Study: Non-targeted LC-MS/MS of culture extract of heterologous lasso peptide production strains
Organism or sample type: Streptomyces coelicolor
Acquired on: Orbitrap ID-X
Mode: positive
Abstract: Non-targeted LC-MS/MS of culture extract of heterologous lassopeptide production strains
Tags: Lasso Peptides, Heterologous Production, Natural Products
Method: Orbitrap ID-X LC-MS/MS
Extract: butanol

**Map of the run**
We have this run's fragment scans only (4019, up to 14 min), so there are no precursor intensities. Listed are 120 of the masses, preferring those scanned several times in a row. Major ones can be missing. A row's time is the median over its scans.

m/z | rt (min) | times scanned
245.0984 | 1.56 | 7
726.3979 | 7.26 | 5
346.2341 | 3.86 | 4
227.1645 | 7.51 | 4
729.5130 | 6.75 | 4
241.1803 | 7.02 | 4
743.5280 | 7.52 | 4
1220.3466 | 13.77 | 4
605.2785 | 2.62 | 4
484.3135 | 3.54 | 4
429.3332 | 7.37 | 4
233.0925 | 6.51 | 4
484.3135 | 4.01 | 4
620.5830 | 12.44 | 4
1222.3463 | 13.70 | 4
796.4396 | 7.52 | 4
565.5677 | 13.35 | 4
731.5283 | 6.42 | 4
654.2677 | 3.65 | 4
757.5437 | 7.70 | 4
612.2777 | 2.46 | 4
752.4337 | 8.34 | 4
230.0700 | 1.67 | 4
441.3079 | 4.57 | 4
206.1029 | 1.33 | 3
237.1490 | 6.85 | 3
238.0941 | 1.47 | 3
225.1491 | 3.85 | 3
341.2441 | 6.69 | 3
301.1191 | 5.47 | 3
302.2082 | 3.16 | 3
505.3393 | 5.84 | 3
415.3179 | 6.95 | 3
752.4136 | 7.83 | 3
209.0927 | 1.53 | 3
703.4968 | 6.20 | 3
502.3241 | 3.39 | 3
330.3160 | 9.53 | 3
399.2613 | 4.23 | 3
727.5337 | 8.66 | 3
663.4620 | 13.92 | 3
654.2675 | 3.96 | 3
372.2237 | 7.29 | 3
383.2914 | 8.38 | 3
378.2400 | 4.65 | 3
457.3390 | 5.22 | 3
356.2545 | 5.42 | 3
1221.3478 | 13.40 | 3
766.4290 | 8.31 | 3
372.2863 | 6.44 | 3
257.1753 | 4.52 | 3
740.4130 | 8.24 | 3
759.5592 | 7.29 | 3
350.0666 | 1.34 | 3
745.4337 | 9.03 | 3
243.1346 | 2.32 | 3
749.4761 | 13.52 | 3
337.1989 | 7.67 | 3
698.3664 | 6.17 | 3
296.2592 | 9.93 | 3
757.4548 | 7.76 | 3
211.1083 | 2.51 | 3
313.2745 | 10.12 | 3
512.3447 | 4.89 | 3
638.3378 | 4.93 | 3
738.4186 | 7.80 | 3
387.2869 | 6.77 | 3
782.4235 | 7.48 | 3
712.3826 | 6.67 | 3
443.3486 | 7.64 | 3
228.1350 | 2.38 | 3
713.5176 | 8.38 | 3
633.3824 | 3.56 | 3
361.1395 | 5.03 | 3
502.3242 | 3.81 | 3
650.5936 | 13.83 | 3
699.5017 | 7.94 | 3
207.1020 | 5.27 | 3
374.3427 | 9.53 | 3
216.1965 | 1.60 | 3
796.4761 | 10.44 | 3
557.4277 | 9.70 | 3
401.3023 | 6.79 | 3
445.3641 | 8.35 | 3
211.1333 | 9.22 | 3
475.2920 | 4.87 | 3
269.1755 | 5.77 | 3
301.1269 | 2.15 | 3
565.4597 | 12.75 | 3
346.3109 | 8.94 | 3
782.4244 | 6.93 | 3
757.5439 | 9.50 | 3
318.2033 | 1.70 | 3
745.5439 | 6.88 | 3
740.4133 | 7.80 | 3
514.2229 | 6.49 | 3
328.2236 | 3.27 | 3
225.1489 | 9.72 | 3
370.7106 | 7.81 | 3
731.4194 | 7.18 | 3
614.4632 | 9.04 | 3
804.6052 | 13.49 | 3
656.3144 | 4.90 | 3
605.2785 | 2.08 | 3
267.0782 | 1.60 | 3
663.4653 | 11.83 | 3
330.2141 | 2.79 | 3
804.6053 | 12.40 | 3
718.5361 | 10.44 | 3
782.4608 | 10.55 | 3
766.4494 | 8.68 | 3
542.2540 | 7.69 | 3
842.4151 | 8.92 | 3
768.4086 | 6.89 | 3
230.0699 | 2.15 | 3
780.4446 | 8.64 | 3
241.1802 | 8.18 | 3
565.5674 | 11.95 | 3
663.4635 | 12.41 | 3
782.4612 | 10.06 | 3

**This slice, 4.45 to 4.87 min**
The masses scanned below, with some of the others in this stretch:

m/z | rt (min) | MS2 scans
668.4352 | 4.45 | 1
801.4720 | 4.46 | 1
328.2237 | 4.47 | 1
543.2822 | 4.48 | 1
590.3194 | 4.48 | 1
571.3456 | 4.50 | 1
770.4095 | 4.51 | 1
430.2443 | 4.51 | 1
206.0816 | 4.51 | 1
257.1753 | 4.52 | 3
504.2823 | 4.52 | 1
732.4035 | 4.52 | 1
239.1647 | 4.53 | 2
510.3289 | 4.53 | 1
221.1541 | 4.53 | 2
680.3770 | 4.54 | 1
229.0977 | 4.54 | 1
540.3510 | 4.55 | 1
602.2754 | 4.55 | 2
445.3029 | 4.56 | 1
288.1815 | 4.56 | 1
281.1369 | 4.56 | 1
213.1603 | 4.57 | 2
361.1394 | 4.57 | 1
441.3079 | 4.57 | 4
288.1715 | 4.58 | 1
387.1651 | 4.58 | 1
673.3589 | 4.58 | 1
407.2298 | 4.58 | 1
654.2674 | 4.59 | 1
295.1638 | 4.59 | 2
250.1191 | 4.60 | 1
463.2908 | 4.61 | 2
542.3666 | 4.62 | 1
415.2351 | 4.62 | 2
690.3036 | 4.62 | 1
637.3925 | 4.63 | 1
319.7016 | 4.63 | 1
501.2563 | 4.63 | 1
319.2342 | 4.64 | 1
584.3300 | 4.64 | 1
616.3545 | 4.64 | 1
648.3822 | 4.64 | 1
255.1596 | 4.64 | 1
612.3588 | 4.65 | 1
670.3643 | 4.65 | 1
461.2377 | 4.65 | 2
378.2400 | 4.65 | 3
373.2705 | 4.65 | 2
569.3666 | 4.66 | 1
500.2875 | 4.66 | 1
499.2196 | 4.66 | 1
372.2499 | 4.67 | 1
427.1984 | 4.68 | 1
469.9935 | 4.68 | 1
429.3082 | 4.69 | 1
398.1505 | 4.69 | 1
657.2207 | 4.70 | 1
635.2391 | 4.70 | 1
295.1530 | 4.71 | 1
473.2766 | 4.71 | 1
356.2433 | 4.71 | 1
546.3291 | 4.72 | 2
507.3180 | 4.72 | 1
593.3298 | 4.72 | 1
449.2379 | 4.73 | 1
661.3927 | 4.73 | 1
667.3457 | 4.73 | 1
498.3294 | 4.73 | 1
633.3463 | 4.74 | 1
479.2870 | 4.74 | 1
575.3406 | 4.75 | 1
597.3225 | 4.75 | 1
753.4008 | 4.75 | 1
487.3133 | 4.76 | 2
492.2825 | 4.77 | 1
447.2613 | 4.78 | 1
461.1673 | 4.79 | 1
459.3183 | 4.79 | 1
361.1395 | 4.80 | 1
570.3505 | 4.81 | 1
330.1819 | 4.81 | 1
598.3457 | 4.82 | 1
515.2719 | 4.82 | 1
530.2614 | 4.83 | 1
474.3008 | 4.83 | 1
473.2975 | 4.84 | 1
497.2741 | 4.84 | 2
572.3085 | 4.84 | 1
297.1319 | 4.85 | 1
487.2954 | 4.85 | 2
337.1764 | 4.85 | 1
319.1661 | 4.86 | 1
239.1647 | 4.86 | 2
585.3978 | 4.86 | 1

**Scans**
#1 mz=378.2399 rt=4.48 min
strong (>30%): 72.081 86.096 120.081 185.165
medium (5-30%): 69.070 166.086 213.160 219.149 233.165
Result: Ion C20H32N3O4+, likely [M+H]+ of C20H31N3O4; structure open.
Candidates for C20H31N3O4 [M+H]+, with the chance of each: Val-Leu-Phe, CC(C)CC(NC(=O)C(N)C(C)C)C(=O)NC(Cc1ccccc1)C(=O)O: 0.19 | Val-Ile-Phe, CCC(C)C(NC(=O)C(N)C(C)C)C(=O)NC(Cc1ccccc1)C(=O)O: 0.08 | something else: 0.73
Peaks: 233.165 = C14H21N2O+ | 219.149 = C13H19N2O+ | 213.160 = C11H21N2O2+ | 185.165 = C10H21N2O+ | 166.086 = C9H12NO2+ | 120.081 = C8H10N+ | 86.096 = C5H12N+ | 72.081 = C4H10N+ | 69.070 = C5H9+

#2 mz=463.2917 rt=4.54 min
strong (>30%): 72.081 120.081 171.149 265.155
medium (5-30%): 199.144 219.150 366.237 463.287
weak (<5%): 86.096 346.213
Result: Ion C24H39N4O5+, likely [M+H]+ of C24H38N4O5; structure open.
Candidates for C24H38N4O5 [M+H]+, with the chance of each: CC(C)C(N)C(=O)NC(C(=O)NC(C(=O)NC(Cc1ccccc1)C(=O)O)C(C)C)C(C)C (in silico): 0.13 | something else: 0.87
Peaks: 463.287 = C24H39N4O5+ precursor | 265.155 = C14H21N2O3+ | 219.150 = C13H19N2O+ | 199.144 = C10H19N2O2+ | 171.149 = C9H19N2O+ | 120.081 = C8H10N+ | 72.081 = C4H10N+

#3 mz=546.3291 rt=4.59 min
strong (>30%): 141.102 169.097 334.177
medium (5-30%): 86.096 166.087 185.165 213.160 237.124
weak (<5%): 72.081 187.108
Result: Ion C28H44N5O6+, likely [M+H]+ of C28H43N5O6; structure open. Class: Polypeptides.
Candidates for C28H43N5O6 [M+H]+, with the chance of each: CCC(C)C(N)C(=O)NC(C(=O)N1CCCC1C(=O)NC(C)C(=O)NC(Cc1ccccc1)C(=O)O)C(C)C (in silico): 0.12 | CC(C)CC(N)C(=O)NC(C(=O)N1CCCC1C(=O)NC(C)C(=O)NC(Cc1ccccc1)C(=O)O)C(C)C (in silico): 0.04 | something else: 0.84
Peaks: 334.177 = C17H24N3O4+ | 237.124 = C12H17N2O3+ | 213.160 = C11H21N2O2+ | 187.108 = C8H15N2O3+ | 185.165 = C10H21N2O+ | 169.097 = C8H13N2O2+ | 166.087 = C9H12NO2+ | 141.102 = C7H13N2O+ | 86.096 = C5H12N+ | 72.081 = C4H10N+

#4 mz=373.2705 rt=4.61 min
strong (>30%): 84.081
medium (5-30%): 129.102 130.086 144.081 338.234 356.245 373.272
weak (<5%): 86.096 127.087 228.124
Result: Ion C19H37N2O5+, likely [M+H]+ of C19H36N2O5; structure open.
Peaks: 373.272 = C19H37N2O5+ precursor | 356.245 = C19H34NO5+ loss of NH3 | 338.234 = C19H32NO4+ loss of H2O + NH3 | 228.124 = C11H18NO4+ | 144.081 = C10H10N+ | 130.086 = C6H12NO2+ | 129.102 = C6H13N2O+ | 84.081 = C5H10N+

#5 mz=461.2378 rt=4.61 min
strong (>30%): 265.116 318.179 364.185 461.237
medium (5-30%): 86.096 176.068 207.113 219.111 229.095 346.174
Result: Ion C21H34N4NaO6+, likely [M+Na]+ of C21H34N4O6; structure open.
Peaks: 461.237 = C21H34N4NaO6+ precursor | 364.185 = C16H27N3NaO5+ loss of C5H7NO | 346.174 = C16H25N3NaO4+ | 318.179 = C15H25N3NaO3+ | 265.116 = C11H18N2NaO4+ | 229.095 = C11H14N2NaO2+ | 219.111 = C10H16N2NaO2+ | 207.113 = C11H15N2O2+ | 176.068 = C8H11NNaO2+ | 86.096 = C5H12N+

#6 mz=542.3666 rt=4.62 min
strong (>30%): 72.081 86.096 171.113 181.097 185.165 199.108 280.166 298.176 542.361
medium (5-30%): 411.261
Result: Ion formula probably C25H48N7O6+.
Peaks: 542.361 = C25H48N7O6+ precursor | 411.261 = C20H35N4O5+ | 280.166 = C14H22N3O3+ | 199.108 = C9H15N2O3+ | 185.165 = C10H21N2O+ | 181.097 = C9H13N2O2+ | 171.113 = C8H15N2O2+ | 86.096 = C5H12N+ | 72.081 = C4H10N+

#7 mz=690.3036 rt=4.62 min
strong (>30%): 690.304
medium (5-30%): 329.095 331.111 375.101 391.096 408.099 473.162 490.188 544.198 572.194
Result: Not annotated.

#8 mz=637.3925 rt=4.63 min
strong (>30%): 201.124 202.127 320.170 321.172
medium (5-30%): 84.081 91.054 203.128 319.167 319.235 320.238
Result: Likely legonoxamine A, NCCCCCN(O)C(=O)CCC(=O)NCCCCCN(O)C(=O)CCC(=O)NCCCCCN(O)C(=O)Cc1ccccc1 (C31H52N6O8, [M+H]+).
Candidates for C31H52N6O8 [M+H]+, with the chance of each: legonoxamine A, NCCCCCN(O)C(=O)CCC(=O)NCCCCCN(O)C(=O)CCC(=O)NCCCCCN(O)C(=O)Cc1ccccc1: 0.75 | something else: 0.25
Peaks: 321.172 = C19H21N4O+ | 320.238 = C23H30N+ | 320.170 = C14H26NO7+ | 319.235 = C14H31N4O4+ (piece *N(O)CCCCCNC(=O)CCC(=O)N(O)CCCCCN) | 201.124 = C9H17N2O3+ (piece *C(=O)CCC(=O)N(O)CCCCCN) | 91.054 = C7H7+ benzyl/tropylium | 84.081 = C5H10N+

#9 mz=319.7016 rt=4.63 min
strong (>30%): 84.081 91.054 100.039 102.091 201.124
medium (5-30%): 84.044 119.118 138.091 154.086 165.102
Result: Low-mass fragments fit 119.118 C5H15N2O+, 102.091 C5H12NO+, 100.039 C4H6NO2+, 91.054 C7H7+, 84.081 C5H10N+, 84.044 C4H6NO+. Possible markers: 91.054 (benzyl or tropylium), 84.081 (lysine or pipecolate immonium).

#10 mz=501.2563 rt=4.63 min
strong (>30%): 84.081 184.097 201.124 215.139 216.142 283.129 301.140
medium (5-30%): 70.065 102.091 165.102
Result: Ion C22H37N4O9+, likely [M+H]+ of C22H36N4O9; structure open.
Candidates for C22H36N4O9 [M+H]+, with the chance of each: O=C1CCC(=O)OC(=O)CCC(=O)N(O)CCCCCNC(=O)CCC(=O)N(O)CCCCCN1 (in silico): 0.16 | something else: 0.84
Peaks: 301.140 = C13H21N2O6+ | 283.129 = C13H19N2O5+ | 215.139 = C10H19N2O3+ | 201.124 = C9H17N2O3+ | 184.097 = C9H14NO3+ | 165.102 = C9H13N2O+ | 102.091 = C5H12NO+ | 84.081 = C5H10N+ | 70.065 = C4H8N+

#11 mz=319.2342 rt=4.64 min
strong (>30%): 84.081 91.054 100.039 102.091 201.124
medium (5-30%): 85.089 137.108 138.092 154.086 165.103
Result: Ion C14H31N4O4+, likely [M+H]+ of C14H30N4O4; structure open.
Candidates for C14H30N4O4 [M+H]+, with the chance of each: NCCCCCN(O)C(=O)CCC(=O)NCCCCCNO (in silico): 0.17 | NCCCCCN(O)C(=O)CCC(=O)N(O)CCCCCN (in silico): 0.04 | something else: 0.79
Peaks: 201.124 = C9H17N2O3+ | 165.103 = C9H13N2O+ | 154.086 = C8H12NO2+ | 138.092 = C8H12NO+ | 137.108 = C8H13N2+ | 102.091 = C5H12NO+ | 100.039 = C4H6NO2+ | 91.054 = C7H7+ | 84.081 = C5H10N+

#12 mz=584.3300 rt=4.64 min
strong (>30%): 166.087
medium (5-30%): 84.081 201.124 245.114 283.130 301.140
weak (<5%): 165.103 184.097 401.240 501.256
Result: Ion formula C27H46N5O9+; adduct and structure open.
Peaks: 501.256 = C22H37N4O9+ loss of C5H9N | 401.240 = C18H33N4O6+ | 301.140 = C13H21N2O6+ | 283.130 = C13H19N2O5+ | 245.114 = C10H17N2O5+ | 201.124 = C9H17N2O3+ | 184.097 = C9H14NO3+ | 166.087 = C9H12NO2+ | 84.081 = C5H10N+

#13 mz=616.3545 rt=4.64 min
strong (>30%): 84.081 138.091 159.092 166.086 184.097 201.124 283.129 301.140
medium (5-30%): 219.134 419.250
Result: Ion C28H50N5O10+, likely [M+H]+ of C28H49N5O10; structure open.
Peaks: 419.250 = C18H35N4O7+ | 301.140 = C13H21N2O6+ | 283.129 = C13H19N2O5+ | 219.134 = C9H19N2O4+ | 201.124 = C9H17N2O3+ | 184.097 = C9H14NO3+ | 166.086 = C9H12NO2+ | 159.092 = C10H11N2+ | 138.091 = C8H12NO+ | 84.081 = C5H10N+

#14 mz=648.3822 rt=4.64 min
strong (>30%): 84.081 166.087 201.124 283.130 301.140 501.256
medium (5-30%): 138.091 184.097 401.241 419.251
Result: Low-mass fragments fit 138.091 C8H12NO+, 84.081 C5H10N+. Possible markers: 84.081 (lysine or pipecolate immonium).

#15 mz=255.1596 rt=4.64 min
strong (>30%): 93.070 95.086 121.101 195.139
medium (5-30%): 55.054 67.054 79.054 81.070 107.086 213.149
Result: Ion formula C14H23O4+; adduct and structure open.
Peaks: 213.149 = C12H21O3+ loss of C2H2O | 195.139 = C12H19O2+ loss of C2H4O2 | 121.101 = C9H13+ | 107.086 = C8H11+ | 95.086 = C7H11+ | 93.070 = C7H9+ | 81.070 = C6H9+ | 79.054 = C6H7+ | 67.054 = C5H7+ | 55.054 = C4H7+

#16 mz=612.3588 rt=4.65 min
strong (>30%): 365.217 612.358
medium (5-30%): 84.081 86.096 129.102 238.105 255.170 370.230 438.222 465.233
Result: Low-mass fragments fit 129.102 C6H13N2O+, 86.096 C5H12N+, 84.081 C5H10N+. Possible markers: 86.096 (leucine or isoleucine immonium).

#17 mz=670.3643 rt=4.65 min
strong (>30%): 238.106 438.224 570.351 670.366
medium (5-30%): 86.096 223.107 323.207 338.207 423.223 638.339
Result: Neutral losses: CH4O to 638.339. Low-mass fragments fit 86.096 C5H12N+. Possible markers: 86.096 (leucine or isoleucine immonium).

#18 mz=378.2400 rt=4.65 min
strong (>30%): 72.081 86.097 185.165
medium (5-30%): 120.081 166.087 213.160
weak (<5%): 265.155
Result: Ion C20H32N3O4+, likely [M+H]+ of C20H31N3O4; structure open.
Candidates for C20H31N3O4 [M+H]+, with the chance of each: Ile-Val-Phe, CCC(C)C(N)C(=O)NC(C(=O)NC(Cc1ccccc1)C(=O)O)C(C)C: 0.44 | Leu-Val-Phe, CC(C)CC(N)C(=O)NC(C(=O)NC(Cc1ccccc1)C(=O)O)C(C)C: 0.04 | Val-Ile-Phe, CCC(C)C(NC(=O)C(N)C(C)C)C(=O)NC(Cc1ccccc1)C(=O)O: 0.03 | something else: 0.49
Peaks: 213.160 = C11H21N2O2+ | 185.165 = C10H21N2O+ | 166.087 = C9H12NO2+ | 120.081 = C8H10N+ | 86.097 = C5H12N+ | 72.081 = C4H10N+

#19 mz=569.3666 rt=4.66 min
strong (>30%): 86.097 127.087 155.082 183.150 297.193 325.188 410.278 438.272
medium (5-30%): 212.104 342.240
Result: Ion C27H49N6O7+, likely [M+H]+ of C27H48N6O7; structure open. Class: Polypeptides.
Peaks: 438.272 = C21H36N5O5+ | 342.240 = C17H32N3O4+ | 325.188 = C15H25N4O4+ | 297.193 = C14H25N4O3+ | 212.104 = C9H14N3O3+ | 183.150 = C10H19N2O+ | 155.082 = C7H11N2O2+ | 127.087 = C6H11N2O+ | 86.097 = C5H12N+

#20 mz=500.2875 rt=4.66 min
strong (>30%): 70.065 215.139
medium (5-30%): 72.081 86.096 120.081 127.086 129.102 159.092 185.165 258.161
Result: Ion C26H38N5O5+, likely [M+H]+ of C26H37N5O5; structure open.
Candidates for C26H37N5O5 [M+H]+, with the chance of each: CC(C)C(NC(=O)C1CCCN1C(=O)C(NC(=O)C(N)Cc1c[nH]c2ccccc12)C(C)C)C(=O)O (in silico): 0.14 | CC(C)C(N)C(=O)NC(Cc1c[nH]c2ccccc12)C(=O)N1CCCC1C(=O)NC(C(=O)O)C(C)C (in silico): 0.06 | something else: 0.80
Peaks: 258.161 = C15H20N3O+ | 215.139 = C10H19N2O3+ | 185.165 = C10H21N2O+ | 159.092 = C10H11N2+ | 129.102 = C6H13N2O+ | 127.086 = C6H11N2O+ | 120.081 = C8H10N+ | 86.096 = C5H12N+ | 72.081 = C4H10N+ | 70.065 = C4H8N+

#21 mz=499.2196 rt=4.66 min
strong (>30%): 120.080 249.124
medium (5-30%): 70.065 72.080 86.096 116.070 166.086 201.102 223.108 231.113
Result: Ranked ion formulas (unconfirmed): C25H31N4O7+ 0.12. Low-mass fragments fit 120.080 C8H10N+, 116.070 C5H10NO2+, 86.096 C5H12N+, 72.080 C4H10N+, 70.065 C4H8N+. Possible markers: 120.080 (phenylalanine immonium).

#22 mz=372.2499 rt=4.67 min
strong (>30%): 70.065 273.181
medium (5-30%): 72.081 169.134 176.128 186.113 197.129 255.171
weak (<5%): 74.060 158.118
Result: Ion C18H34N3O5+, likely [M+H]+ of C18H33N3O5; structure open.
Peaks: 273.181 = C13H25N2O4+ loss of C5H9NO | 255.171 = C13H23N2O3+ | 197.129 = C10H17N2O2+ | 186.113 = C9H16NO3+ | 176.128 = C8H18NO3+ | 169.134 = C9H17N2O+ | 158.118 = C8H16NO2+ | 72.081 = C4H10N+ | 70.065 = C4H8N+

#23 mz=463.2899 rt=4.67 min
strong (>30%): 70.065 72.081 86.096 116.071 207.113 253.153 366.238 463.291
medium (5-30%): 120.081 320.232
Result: Ion C22H40N4NaO5+, likely [M+Na]+ of C22H40N4O5; structure open.
Peaks: 463.291 = C22H40N4NaO5+ precursor | 253.153 = C11H22N2NaO3+ | 207.113 = C11H15N2O2+ | 120.081 = C8H10N+ | 116.071 = C5H10NO2+ | 86.096 = C5H12N+ | 72.081 = C4H10N+ | 70.065 = C4H8N+

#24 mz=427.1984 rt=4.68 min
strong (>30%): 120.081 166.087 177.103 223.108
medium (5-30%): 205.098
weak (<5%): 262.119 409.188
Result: Ion C22H27N4O5+, likely [M+H]+ of C22H26N4O5; structure open.
Candidates for C22H26N4O5 [M+H]+, with the chance of each: PheGlyGlyPhe, NC(Cc1ccccc1)C(=O)NCC(=O)NCC(=O)NC(Cc1ccccc1)C(=O)O: 0.12 | NCC(=O)NC(Cc1ccccc1)C(=O)NCC(=O)NC(Cc1ccccc1)C(=O)O (in silico): 0.09 | NC(Cc1ccccc1)C(=O)NCC(=O)NC(Cc1ccccc1)C(=O)NCC(=O)O: 0.03 | NCC(=O)NC(Cc1ccccc1)C(=O)OC(=O)C(Cc1ccccc1)NC(=O)CN (in silico): 0.03 | something else: 0.73
Peaks: 262.119 = C13H16N3O3+ | 223.108 = C11H15N2O3+ | 205.098 = C11H13N2O2+ | 177.103 = C10H13N2O+ | 166.087 = C9H12NO2+ | 120.081 = C8H10N+

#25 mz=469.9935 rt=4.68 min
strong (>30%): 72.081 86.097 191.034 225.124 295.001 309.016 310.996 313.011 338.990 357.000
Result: Low-mass fragments fit 86.097 C5H12N+, 72.081 C4H10N+. Possible markers: 86.097 (leucine or isoleucine immonium).

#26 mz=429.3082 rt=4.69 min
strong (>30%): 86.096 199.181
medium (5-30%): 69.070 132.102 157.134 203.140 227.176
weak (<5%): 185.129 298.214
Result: Ion C21H41N4O5+, likely [M+H]+ of C21H40N4O5; structure open.
Peaks: 227.176 = C12H23N2O2+ | 203.140 = C9H19N2O3+ | 199.181 = C11H23N2O+ | 185.129 = C9H17N2O2+ | 157.134 = C8H17N2O+ | 132.102 = C6H14NO2+ | 86.096 = C5H12N+ | 69.070 = C5H9+

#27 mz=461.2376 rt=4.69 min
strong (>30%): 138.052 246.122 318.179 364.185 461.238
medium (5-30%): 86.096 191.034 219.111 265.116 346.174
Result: Ion C21H34N4NaO6+, likely [M+Na]+ of C21H34N4O6; structure open.
Peaks: 461.238 = C21H34N4NaO6+ precursor | 364.185 = C16H27N3NaO5+ loss of C5H7NO | 346.174 = C16H25N3NaO4+ | 318.179 = C15H25N3NaO3+ | 265.116 = C11H18N2NaO4+ | 246.122 = C11H17N3NaO2+ | 219.111 = C10H16N2NaO2+ | 138.052 = C5H9NNaO2+ | 86.096 = C5H12N+

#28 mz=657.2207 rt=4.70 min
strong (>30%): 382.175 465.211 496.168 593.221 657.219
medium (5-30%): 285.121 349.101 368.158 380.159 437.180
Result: Ion C29H38N4NaO10S+, likely [M+Na]+ of C29H38N4O10S; structure open. This ion alone may not settle the call.
Peaks: 657.219 = C29H38N4NaO10S+ precursor | 593.221 = C28H34N4NaO9+ loss of CH4OS | 382.175 = C19H25N3NaO4+ | 380.159 = C19H23N3NaO4+ | 368.158 = C18H23N3NaO4+ | 285.121 = C14H18N2NaO3+

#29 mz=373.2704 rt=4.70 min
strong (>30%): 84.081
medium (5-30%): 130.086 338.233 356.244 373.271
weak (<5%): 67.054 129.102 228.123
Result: Ion C19H37N2O5+, likely [M+H]+ of C19H36N2O5; structure open.
Peaks: 373.271 = C19H37N2O5+ precursor | 356.244 = C19H34NO5+ loss of NH3 | 338.233 = C19H32NO4+ loss of H2O + NH3 | 228.123 = C11H18NO4+ | 130.086 = C6H12NO2+ | 84.081 = C5H10N+

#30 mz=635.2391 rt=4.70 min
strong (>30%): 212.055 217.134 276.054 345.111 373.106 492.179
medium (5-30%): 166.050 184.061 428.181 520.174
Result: Comes out with scan 28, and the two masses fit one molecule, C29H38N4O10S, as [M+Na]+ there and [M+H]+ here. That would make the ion C29H39N4O10S+.
Peaks: 428.181 = C22H26N3O6+ | 373.106 = C15H21N2O7S+ | 276.054 = C10H14NO6S+ | 217.134 = C13H17N2O+ | 212.055 = C9H10NO5+ | 184.061 = C8H10NO4+ | 166.050 = C8H8NO3+

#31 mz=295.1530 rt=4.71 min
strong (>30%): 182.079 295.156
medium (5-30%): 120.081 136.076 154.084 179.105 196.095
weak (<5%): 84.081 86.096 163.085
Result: Low-mass fragments fit 136.076 C8H10NO+, 120.081 C8H10N+. Possible markers: 120.081 (phenylalanine immonium).

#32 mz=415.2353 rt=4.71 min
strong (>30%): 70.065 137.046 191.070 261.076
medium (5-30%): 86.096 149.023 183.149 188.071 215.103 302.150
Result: [M+H]+ of C22H30N4O4; a weak lead is CCC(C)C(N)C(=O)N1CCCC1C(=O)NC(Cc1c[nH]c2ccccc12)C(=O)O or something close to it. Class: Carboxylic acids and derivatives.
Candidates for C22H30N4O4 [M+H]+, with the chance of each: CCC(C)C(N)C(=O)N1CCCC1C(=O)NC(Cc1c[nH]c2ccccc12)C(=O)O: 0.29 | something else: 0.71
Peaks: 302.150 = C16H20N3O3+ | 215.103 = C9H15N2O4+ | 191.070 = C11H11O3+ | 188.071 = C11H10NO2+ | 183.149 = C10H19N2O+ | 149.023 = C8H5O3+ | 137.046 = C5H5N4O+ | 86.096 = C5H12N+ | 70.065 = C4H8N+

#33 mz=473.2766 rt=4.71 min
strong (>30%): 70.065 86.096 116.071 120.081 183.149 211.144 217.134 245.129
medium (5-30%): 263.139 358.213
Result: Ion C25H37N4O5+, likely [M+H]+ of C25H36N4O5; structure open.
Candidates for C25H36N4O5 [M+H]+, with the chance of each: CC(C)CC(N)C(=O)N1CCCC1C(=O)NC(Cc1ccccc1)C(=O)N1CCCC1C(=O)O (in silico): 0.12 | CCC(C)C(N)C(=O)N1CCCC1C(=O)NC(Cc1ccccc1)C(=O)N1CCCC1C(=O)O (in silico): 0.06 | something else: 0.82
Peaks: 358.213 = C20H28N3O3+ | 263.139 = C14H19N2O3+ | 245.129 = C14H17N2O2+ | 217.134 = C13H17N2O+ | 211.144 = C11H19N2O2+ | 183.149 = C10H19N2O+ | 120.081 = C8H10N+ | 116.071 = C5H10NO2+ | 86.096 = C5H12N+ | 70.065 = C4H8N+

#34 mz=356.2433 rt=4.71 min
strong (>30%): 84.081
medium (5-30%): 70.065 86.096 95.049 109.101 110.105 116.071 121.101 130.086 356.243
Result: Comes out with scan 4, and together they fit one molecule, C19H36N2O5, as [M+H]+ there and [M+H-NH3]+ here. So this ion is probably C19H34NO5+.
Peaks: 356.243 = C19H34NO5+ precursor | 130.086 = C6H12NO2+ | 121.101 = C9H13+ | 116.071 = C5H10NO2+ | 109.101 = C8H13+ | 95.049 = C6H7O+ | 86.096 = C5H12N+ | 84.081 = C5H10N+ | 70.065 = C4H8N+

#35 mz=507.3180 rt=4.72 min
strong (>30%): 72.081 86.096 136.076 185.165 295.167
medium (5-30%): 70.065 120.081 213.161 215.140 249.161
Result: Ion C26H43N4O6+, likely [M+H]+ of C26H42N4O6; structure open.
Peaks: 249.161 = C14H21N2O2+ | 215.140 = C10H19N2O3+ | 213.161 = C11H21N2O2+ | 185.165 = C10H21N2O+ | 136.076 = C8H10NO+ | 120.081 = C8H10N+ | 86.096 = C5H12N+ | 72.081 = C4H10N+ | 70.065 = C4H8N+

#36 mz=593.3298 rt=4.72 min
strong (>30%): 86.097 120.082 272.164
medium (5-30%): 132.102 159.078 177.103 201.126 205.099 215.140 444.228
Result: Ion formula probably C28H45N6O8+. This ion alone may not settle the call.
Peaks: 444.228 = C27H30N3O3+ | 215.140 = C10H19N2O3+ | 201.126 = C12H15N3+• | 177.103 = C10H13N2O+ | 132.102 = C6H14NO2+ | 120.082 = C8H10N+ | 86.097 = C5H12N+

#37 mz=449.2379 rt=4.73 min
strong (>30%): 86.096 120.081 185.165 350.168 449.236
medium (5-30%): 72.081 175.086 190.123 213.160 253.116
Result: Low-mass fragments fit 120.081 C8H10N+, 86.096 C5H12N+, 72.081 C4H10N+. Possible markers: 120.081 (phenylalanine immonium), 86.096 (leucine or isoleucine immonium).

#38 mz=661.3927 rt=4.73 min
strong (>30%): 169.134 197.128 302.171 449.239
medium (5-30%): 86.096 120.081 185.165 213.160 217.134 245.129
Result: Ion C33H53N6O8+, likely [M+H]+ of C33H52N6O8; structure open.
Peaks: 449.239 = C22H33N4O6+ | 302.171 = C13H24N3O5+ | 245.129 = C14H17N2O2+ | 217.134 = C13H17N2O+ | 213.160 = C11H21N2O2+ | 197.128 = C10H17N2O2+ | 185.165 = C10H21N2O+ | 169.134 = C9H17N2O+ | 120.081 = C8H10N+ | 86.096 = C5H12N+

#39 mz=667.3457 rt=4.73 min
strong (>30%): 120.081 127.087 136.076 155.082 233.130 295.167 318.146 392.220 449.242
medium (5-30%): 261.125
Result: Ion formula probably C34H47N6O8+.
Peaks: 295.167 = C16H19N6+ | 155.082 = C7H11N2O2+ | 136.076 = C8H10NO+ | 127.087 = C6H11N2O+ | 120.081 = C8H10N+

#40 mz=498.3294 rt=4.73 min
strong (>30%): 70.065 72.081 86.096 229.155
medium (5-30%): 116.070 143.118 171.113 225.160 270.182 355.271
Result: [M+H]+ of C24H43N5O6; a weak lead is CCC(C)C(N)C(=O)NC(C(=O)N1CCCC1C(=O)NC(C(=O)NC(C)C(=O)O)C(C)C)C(C)C or something close to it.
Peaks: 355.271 = C18H35N4O3+ | 270.182 = C13H24N3O3+ | 229.155 = C11H21N2O3+ | 225.160 = C12H21N2O2+ | 171.113 = C8H15N2O2+ | 143.118 = C7H15N2O+ | 116.070 = C5H10NO2+ | 86.096 = C5H12N+ | 72.081 = C4H10N+ | 70.065 = C4H8N+

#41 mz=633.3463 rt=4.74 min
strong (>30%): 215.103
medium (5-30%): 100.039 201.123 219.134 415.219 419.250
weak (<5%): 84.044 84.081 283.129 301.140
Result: Ion C27H49N6O11+, likely [M+H]+ of C27H48N6O11; structure open. Class: Fatty Acyls.
Candidates for C27H48N6O11 [M+H]+, with the chance of each: O=C(O)CCC(=O)NCCCCCN(O)C(=O)CCC(=O)NCCCCCN(O)C(=O)CCC(=O)NCCCCC[N+](=O)[O-] (in silico): 0.14 | CC(=O)N(O)CCCNC(=O)CCC(=O)N(O)CCCCCNC(=O)CCC(=O)N(O)CCCCCNC(=O)CCC(=O)O (in silico): 0.03 | something else: 0.83
Peaks: 419.250 = C18H35N4O7+ | 219.134 = C9H19N2O4+ | 215.103 = C9H15N2O4+ | 201.123 = C9H17N2O3+ | 100.039 = C4H6NO2+ | 84.044 = C4H6NO+

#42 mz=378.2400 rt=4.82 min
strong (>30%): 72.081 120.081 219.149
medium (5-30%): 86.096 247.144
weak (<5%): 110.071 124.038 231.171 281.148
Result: [M+H]+ of C20H31N3O4; a weak lead is Phe-Leu-Val, CC(C)CC(NC(=O)C(N)Cc1ccccc1)C(=O)NC(C(=O)O)C(C)C or something close to it. Class: Polypeptides.
Peaks: 247.144 = C14H19N2O2+ | 219.149 = C13H19N2O+ | 120.081 = C8H10N+ | 86.096 = C5H12N+ | 72.081 = C4H10N+

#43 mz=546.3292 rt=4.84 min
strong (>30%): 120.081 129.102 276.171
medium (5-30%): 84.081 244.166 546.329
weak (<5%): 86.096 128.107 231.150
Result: Ion formula probably C28H44N5O6+.
Peaks: 546.329 = C28H44N5O6+ precursor | 276.171 = C15H22N3O2+ | 244.166 = C11H22N3O3+ | 129.102 = C6H13N2O+ | 120.081 = C8H10N+ | 84.081 = C5H10N+

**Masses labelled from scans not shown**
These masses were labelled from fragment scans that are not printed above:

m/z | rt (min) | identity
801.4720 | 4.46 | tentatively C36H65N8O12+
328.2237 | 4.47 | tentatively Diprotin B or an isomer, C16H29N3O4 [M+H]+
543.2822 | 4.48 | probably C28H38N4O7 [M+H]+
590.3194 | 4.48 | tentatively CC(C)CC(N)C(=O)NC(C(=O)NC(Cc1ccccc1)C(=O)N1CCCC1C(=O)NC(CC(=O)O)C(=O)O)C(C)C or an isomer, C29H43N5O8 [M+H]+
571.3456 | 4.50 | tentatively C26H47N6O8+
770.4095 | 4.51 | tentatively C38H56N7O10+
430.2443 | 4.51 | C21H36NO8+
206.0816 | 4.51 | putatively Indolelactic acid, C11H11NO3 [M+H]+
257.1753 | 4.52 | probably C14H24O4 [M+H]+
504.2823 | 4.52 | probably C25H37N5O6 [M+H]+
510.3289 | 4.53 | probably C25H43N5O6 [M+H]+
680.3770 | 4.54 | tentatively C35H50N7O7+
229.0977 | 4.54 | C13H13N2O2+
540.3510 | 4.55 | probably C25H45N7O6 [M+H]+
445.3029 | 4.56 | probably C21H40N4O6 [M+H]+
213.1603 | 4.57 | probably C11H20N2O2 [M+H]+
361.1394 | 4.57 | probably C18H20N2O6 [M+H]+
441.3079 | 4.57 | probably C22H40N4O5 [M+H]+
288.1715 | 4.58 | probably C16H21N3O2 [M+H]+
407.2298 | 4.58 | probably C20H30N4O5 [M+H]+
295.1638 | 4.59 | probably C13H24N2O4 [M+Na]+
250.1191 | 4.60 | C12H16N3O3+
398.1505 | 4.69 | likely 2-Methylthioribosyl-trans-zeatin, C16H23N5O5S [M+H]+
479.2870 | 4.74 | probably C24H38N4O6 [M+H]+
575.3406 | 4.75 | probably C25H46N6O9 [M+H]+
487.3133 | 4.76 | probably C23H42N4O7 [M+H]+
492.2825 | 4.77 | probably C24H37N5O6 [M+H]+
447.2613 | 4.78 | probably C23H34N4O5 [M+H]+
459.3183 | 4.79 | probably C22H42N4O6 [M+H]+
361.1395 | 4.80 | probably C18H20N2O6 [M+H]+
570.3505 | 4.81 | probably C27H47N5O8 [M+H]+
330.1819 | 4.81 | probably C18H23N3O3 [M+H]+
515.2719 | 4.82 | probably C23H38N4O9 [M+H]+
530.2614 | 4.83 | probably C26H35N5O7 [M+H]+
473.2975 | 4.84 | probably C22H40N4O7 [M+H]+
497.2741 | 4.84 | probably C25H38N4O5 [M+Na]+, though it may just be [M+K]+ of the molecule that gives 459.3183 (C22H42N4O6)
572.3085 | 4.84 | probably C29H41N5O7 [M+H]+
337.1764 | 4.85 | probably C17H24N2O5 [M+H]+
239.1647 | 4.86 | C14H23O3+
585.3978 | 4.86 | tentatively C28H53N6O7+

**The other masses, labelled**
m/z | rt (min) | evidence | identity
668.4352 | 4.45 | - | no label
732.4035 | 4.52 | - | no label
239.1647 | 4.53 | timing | probably [M+H-H2O]+ of the molecule that gives 257.1753 (C14H24O4)
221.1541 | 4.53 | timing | probably [M+H-2H2O]+ of the molecule that gives 257.1753 (C14H24O4)
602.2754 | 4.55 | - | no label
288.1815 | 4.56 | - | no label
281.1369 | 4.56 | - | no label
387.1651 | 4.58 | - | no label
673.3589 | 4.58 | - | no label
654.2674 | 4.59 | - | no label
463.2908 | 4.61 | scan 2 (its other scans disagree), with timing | probably C24H38N4O5 [M+H]+, though it may just be [M+Na]+ of the molecule that gives 441.3079 (C22H40N4O5)
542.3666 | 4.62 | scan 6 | tentatively C25H48N7O6+
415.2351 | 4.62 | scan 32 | tentatively CCC(C)C(N)C(=O)N1CCCC1C(=O)NC(Cc1c[nH]c2ccccc12)C(=O)O or an isomer, C22H30N4O4 [M+H]+
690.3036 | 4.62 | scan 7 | no label
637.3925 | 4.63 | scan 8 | likely legonoxamine A, C31H52N6O8 [M+H]+
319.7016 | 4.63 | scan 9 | no label
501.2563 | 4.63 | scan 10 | probably C22H36N4O9 [M+H]+
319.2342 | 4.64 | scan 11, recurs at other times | probably C14H30N4O4 [M+H]+ (perhaps background, or a peak's tail)
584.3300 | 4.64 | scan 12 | C27H46N5O9+
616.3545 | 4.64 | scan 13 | probably C28H49N5O10 [M+H]+
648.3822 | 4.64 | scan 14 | no label
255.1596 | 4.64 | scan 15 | C14H23O4+
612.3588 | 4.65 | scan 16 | no label
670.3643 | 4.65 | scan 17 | no label
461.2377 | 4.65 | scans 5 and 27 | probably C21H34N4O6 [M+Na]+
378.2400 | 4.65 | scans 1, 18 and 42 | tentatively Phe-Leu-Val or an isomer, C20H31N3O4 [M+H]+
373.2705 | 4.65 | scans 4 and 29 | probably C19H36N2O5 [M+H]+
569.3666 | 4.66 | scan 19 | probably C27H48N6O7 [M+H]+
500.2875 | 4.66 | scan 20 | probably C26H37N5O5 [M+H]+
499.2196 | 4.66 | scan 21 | no label
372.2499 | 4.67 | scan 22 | probably C18H33N3O5 [M+H]+
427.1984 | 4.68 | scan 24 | probably C22H26N4O5 [M+H]+
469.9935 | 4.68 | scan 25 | no label
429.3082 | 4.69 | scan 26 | probably C21H40N4O5 [M+H]+
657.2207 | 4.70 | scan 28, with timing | probably [M+Na]+ of the molecule that gives 635.2391 (C29H38N4O10S)
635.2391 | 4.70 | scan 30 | probably C29H38N4O10S [M+H]+
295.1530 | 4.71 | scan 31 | no label
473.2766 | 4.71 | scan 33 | probably C25H36N4O5 [M+H]+
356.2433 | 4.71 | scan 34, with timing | probably [M+H-NH3]+ of the molecule that gives 373.2705 (C19H36N2O5)
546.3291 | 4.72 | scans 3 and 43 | probably C28H43N5O6 [M+H]+
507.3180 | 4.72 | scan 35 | probably C26H42N4O6 [M+H]+
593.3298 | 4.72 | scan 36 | tentatively C28H45N6O8+
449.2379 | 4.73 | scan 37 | no label
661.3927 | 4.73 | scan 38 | probably C33H52N6O8 [M+H]+
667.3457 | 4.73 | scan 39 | tentatively C34H47N6O8+
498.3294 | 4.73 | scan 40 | tentatively CCC(C)C(N)C(=O)NC(C(=O)N1CCCC1C(=O)NC(C(=O)NC(C)C(=O)O)C(C)C)C(C)C or an isomer, C24H43N5O6 [M+H]+
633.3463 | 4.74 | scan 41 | probably C27H48N6O11 [M+H]+
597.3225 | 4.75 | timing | probably [M+Na]+ of the molecule that gives 575.3406 (C25H46N6O9)
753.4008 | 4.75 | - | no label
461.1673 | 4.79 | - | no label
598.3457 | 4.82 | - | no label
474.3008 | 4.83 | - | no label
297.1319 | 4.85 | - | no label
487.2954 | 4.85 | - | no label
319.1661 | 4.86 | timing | probably [M+H-H2O]+ of the molecule that gives 337.1764 (C17H24N2O5)

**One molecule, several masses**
- At 4.52 min, 3 masses probably come from one molecule, C14H24O4: 257.1753 [M+H]+, 239.1647 [M+H-H2O]+ and 221.1541 [M+H-2H2O]+.
- At 4.65 min, 2 masses probably come from one molecule, C19H36N2O5: 373.2705 [M+H]+ and 356.2433 [M+H-NH3]+.
- At 4.70 min, 2 masses probably come from one molecule, C29H38N4O10S: 635.2391 [M+H]+ and 657.2207 [M+Na]+.
- At 4.75 min, 2 masses probably come from one molecule, C25H46N6O9: 575.3406 [M+H]+ and 597.3225 [M+Na]+.
- At 4.85 min, 2 masses probably come from one molecule, C17H24N2O5: 337.1764 [M+H]+ and 319.1661 [M+H-H2O]+.